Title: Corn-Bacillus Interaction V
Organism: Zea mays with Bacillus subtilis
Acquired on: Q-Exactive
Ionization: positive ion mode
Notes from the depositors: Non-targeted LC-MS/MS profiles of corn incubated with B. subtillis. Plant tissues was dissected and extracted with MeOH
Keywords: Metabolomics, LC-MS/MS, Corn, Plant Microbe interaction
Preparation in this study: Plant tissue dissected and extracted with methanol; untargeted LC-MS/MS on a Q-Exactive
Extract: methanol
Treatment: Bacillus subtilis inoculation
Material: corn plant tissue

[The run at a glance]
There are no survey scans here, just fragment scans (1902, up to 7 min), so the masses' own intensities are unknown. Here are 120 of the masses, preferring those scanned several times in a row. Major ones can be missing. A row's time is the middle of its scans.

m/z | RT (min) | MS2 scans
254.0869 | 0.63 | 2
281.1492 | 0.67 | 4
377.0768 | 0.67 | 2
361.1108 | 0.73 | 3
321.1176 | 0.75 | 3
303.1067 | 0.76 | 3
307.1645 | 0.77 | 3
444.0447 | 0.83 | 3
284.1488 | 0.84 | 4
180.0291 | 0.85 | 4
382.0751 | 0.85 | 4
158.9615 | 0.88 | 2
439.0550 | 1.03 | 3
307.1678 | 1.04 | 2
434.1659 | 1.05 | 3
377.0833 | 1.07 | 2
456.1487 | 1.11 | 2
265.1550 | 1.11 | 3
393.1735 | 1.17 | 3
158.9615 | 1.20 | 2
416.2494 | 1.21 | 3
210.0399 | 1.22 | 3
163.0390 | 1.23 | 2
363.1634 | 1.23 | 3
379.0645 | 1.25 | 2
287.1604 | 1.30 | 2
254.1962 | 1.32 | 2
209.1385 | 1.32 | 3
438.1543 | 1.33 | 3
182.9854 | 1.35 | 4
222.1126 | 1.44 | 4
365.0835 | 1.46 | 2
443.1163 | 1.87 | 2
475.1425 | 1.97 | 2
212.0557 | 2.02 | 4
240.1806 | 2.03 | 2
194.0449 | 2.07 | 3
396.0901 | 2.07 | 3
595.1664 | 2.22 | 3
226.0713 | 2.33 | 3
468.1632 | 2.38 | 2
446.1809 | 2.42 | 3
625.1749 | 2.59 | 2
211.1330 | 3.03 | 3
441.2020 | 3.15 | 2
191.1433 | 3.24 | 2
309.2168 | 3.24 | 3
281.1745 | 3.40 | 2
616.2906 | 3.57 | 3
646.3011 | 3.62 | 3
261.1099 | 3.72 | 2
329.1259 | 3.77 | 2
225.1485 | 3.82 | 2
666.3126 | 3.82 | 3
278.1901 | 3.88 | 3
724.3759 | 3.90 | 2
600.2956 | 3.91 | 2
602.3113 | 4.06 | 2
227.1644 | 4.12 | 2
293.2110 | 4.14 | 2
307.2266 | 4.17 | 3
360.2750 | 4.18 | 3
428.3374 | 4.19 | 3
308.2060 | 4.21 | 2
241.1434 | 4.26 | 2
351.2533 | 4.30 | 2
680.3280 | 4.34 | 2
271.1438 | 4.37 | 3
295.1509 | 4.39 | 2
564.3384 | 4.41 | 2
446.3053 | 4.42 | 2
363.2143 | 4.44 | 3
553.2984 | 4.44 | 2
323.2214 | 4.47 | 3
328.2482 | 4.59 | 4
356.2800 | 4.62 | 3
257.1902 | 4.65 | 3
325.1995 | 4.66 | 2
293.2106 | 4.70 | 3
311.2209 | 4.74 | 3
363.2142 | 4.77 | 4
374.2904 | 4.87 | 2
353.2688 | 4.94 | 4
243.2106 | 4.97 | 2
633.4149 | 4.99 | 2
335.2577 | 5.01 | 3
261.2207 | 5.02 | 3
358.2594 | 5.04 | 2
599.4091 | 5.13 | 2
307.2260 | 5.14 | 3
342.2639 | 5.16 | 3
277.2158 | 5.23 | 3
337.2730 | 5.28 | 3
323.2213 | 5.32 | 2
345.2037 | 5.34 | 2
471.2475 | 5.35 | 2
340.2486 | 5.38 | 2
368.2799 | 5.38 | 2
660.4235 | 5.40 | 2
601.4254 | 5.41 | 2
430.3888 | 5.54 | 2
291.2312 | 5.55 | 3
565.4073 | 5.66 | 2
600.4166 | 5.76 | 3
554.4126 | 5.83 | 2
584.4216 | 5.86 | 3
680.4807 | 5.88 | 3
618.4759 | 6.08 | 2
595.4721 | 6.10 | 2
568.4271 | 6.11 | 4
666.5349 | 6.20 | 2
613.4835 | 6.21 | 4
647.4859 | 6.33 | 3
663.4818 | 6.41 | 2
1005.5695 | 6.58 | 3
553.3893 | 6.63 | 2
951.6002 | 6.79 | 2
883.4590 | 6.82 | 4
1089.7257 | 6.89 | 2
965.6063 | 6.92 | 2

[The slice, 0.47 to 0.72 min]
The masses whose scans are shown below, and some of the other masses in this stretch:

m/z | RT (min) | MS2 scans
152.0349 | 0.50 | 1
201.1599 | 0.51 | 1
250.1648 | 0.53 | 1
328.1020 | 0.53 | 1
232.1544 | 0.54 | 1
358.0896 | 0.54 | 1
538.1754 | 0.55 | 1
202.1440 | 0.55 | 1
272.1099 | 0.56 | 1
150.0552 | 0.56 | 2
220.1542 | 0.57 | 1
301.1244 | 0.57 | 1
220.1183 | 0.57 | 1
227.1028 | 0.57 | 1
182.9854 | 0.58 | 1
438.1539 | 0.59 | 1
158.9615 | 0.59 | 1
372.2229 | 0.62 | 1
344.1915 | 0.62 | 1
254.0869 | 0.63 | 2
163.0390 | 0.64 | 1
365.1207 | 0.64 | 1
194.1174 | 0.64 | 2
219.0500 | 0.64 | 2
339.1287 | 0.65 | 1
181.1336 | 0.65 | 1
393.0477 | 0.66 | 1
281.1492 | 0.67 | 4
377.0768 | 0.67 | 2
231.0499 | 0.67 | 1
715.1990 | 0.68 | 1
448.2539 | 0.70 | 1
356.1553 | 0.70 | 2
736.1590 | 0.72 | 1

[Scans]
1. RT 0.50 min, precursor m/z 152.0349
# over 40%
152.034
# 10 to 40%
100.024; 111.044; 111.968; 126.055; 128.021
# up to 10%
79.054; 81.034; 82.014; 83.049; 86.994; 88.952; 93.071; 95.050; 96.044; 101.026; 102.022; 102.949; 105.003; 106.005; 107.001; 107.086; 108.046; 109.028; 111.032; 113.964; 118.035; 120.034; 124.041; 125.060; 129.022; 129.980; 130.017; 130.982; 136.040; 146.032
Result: Tentative composition C7H6NO3+. The call may need more than this one scan.

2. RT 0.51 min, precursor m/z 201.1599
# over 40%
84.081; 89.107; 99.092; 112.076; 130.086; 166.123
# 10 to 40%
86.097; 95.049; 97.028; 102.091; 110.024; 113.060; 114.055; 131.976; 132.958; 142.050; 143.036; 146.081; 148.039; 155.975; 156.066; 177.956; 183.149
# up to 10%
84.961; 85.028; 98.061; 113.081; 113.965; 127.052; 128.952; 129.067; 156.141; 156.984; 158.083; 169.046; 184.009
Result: Tentative composition C10H21N2O2+. Confidence 0.81.

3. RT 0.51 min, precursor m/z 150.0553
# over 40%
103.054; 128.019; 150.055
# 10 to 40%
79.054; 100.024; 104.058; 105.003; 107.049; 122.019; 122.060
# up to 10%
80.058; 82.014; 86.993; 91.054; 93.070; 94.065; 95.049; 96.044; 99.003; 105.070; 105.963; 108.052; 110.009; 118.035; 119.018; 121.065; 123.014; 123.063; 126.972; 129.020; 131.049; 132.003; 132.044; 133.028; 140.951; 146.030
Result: The ion is C8H8NO2+.

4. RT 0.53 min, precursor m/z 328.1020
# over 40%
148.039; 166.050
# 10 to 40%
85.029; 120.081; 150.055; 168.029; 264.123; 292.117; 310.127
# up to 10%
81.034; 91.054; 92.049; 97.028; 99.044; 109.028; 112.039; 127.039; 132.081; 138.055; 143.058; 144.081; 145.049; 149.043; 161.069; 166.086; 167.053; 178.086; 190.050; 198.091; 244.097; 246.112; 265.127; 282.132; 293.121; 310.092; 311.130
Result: Ion C14H18NO8+, likely [M+H]+ of C14H17NO8; structure open. Confidence 0.98.

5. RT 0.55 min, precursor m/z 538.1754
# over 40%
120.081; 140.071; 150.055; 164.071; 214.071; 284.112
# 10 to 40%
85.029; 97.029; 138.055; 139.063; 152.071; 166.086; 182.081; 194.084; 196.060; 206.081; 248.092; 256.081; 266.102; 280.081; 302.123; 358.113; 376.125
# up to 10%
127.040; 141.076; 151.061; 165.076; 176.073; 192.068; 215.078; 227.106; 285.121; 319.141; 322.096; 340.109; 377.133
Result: Ion C21H32NO15+, likely [M+H]+ of C21H31NO15; structure open. Confidence 0.92.

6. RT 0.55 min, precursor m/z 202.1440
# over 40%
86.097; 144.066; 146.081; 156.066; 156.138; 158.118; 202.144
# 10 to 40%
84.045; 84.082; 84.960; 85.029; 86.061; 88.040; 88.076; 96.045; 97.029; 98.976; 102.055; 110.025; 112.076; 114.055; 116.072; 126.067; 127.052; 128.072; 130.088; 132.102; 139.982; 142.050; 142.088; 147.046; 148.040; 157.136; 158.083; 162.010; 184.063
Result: The ion is C10H20NO3+. Confidence 1.00.

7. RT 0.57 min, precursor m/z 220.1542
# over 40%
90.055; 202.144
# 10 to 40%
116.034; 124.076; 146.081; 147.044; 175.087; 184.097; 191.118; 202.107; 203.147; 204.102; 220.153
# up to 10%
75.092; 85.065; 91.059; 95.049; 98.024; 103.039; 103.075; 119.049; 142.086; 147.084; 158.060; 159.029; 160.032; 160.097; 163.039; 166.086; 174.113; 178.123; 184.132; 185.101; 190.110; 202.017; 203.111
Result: Ion C10H22NO4+, likely [M+H]+ of C10H21NO4; structure open. Confidence 0.99.

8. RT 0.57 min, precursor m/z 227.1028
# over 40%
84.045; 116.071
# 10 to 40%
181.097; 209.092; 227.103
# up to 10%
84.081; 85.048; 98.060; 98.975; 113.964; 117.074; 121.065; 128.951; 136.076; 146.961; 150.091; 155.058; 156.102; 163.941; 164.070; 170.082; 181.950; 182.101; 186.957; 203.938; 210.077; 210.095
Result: Tentative: PyroGlu-Pro (C10H14N2O4, [M+H]+), N1(C(=O)C2CCC(=O)N2)CCCC1C(=O)O, or a close isomer. Class: Carboxylic acids and derivatives.

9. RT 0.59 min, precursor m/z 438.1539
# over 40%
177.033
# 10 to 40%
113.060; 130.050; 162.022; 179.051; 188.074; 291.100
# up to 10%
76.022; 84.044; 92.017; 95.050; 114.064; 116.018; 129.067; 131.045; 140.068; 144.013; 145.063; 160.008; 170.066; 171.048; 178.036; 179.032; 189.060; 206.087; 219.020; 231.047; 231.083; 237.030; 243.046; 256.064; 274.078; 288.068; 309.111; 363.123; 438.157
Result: Tentative formulas, best first: C16H28N3O9S+, score 0.15. By mass alone: 130.050 C5H8NO3+, 84.044 C4H6NO+.

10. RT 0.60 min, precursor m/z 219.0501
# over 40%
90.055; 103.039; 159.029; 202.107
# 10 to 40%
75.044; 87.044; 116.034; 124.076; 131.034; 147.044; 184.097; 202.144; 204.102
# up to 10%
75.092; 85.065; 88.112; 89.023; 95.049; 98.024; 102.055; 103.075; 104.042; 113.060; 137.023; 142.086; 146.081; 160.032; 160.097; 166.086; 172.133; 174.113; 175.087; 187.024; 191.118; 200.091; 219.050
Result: Tentative composition C8H11O7+. This scan alone may not settle the call. Much of the strong signal is not assigned to this ion.

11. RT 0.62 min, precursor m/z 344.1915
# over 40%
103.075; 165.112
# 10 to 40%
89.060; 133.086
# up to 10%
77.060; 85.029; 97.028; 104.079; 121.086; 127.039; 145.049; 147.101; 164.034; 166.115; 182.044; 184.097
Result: Ion C13H30NO9+, likely [M+NH4]+ of C13H26O9; structure open. Confidence 1.00. Class: Organooxygen compounds.
Possible structures for C13H26O9 [M+NH4]+ (probability): COCCOCCOCCOC1OC(CO)C(O)C(O)C1O (in silico) 0.20; other 0.80

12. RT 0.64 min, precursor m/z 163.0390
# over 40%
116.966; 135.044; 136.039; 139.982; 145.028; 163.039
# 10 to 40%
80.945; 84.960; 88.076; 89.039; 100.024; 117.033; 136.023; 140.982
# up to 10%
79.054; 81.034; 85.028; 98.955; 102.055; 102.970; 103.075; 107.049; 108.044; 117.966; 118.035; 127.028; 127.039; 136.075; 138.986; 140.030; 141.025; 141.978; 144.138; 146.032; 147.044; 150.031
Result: Tentative composition C9H7O3+. Much of the strong signal is not assigned to this ion.

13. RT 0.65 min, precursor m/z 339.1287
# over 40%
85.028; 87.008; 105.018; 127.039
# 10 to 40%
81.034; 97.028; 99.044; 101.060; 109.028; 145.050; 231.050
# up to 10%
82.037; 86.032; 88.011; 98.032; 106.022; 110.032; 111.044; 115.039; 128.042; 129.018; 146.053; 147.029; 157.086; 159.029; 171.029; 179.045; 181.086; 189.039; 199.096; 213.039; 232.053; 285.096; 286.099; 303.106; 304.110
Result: Ion C13H23O10+, likely [M+H]+ of C13H22O10; structure open. Confidence 0.99.

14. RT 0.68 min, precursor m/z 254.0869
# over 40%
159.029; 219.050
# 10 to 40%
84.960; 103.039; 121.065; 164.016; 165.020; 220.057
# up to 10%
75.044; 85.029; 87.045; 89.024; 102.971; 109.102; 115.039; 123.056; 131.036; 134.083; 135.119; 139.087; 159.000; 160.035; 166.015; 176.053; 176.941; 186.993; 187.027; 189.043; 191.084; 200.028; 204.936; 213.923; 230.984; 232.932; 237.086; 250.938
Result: Ion C8H16NO8+, likely [M+NH4]+ of C8H12O8; structure open. Confidence 0.91.
Possible structures for C8H12O8 [M+NH4]+ (probability): COC(=O)C(O)C(O)(C(=O)OC)C(=O)OC (in silico) 0.13; COC(=O)C(O)C(O)(CC(=O)O)C(=O)OC 0.09; other 0.78

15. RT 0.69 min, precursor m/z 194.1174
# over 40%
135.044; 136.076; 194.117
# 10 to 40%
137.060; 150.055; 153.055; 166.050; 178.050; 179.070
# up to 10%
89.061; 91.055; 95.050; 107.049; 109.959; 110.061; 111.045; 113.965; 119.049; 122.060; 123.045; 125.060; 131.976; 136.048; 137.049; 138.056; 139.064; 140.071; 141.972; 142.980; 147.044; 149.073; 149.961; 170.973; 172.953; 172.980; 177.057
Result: Ion C11H16NO2+, likely [M+H]+ of C11H15NO2; structure open. Confidence 0.92.

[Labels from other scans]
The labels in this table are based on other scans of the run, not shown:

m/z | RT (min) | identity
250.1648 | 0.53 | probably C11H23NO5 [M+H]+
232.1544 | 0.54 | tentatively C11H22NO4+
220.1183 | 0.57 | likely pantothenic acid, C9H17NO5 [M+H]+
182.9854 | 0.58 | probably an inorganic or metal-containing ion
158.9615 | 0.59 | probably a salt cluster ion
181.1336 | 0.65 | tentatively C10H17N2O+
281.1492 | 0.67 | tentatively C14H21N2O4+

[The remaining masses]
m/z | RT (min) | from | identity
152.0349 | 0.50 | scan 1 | tentatively C7H6NO3+
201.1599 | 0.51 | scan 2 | tentatively C10H21N2O2+
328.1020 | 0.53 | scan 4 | probably C14H17NO8 [M+H]+
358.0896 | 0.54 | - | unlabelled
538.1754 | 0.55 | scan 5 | probably C21H31NO15 [M+H]+
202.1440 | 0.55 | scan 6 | C10H20NO3+
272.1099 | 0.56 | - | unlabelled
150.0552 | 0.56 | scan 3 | probably C8H8NO2+
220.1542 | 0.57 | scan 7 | probably C10H21NO4 [M+H]+
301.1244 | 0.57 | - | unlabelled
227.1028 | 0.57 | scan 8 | tentatively PyroGlu-Pro or an isomer, C10H14N2O4 [M+H]+
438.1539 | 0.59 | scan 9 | unlabelled
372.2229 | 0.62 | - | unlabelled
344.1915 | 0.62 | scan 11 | probably C13H26O9 [M+NH4]+
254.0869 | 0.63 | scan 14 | probably C8H12O8 [M+NH4]+
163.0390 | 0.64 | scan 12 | tentatively C9H7O3+ (the spectrum may be mixed)
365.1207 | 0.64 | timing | probably [M+K]+ of the molecule that gives 344.1915 (C13H26O9)
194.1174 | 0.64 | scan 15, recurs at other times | probably C11H15NO2 [M+H]+ (perhaps background, or a peak's tail)
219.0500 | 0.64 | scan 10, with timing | probably [M+H-H2O]+ of the molecule that gives 254.0869 (C8H12O8)
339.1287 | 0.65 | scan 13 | probably C13H22O10 [M+H]+
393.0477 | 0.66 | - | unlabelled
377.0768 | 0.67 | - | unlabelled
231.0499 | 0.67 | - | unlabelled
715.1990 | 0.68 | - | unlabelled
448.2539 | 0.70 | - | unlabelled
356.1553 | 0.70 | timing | probably [M+NH4]+ of the molecule that gives 339.1287 (C13H22O10)
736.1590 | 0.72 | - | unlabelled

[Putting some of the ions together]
- At 0.62 min, 2 masses probably come from one molecule, C13H26O9: 344.1915 [M+NH4]+ and 365.1207 [M+K]+.
- At 0.63 min, 2 masses probably come from one molecule, C8H12O8: 254.0869 [M+NH4]+ and 219.0500 [M+H-H2O]+.
- At 0.65 min, 2 masses probably come from one molecule, C13H22O10: 339.1287 [M+H]+ and 356.1553 [M+NH4]+.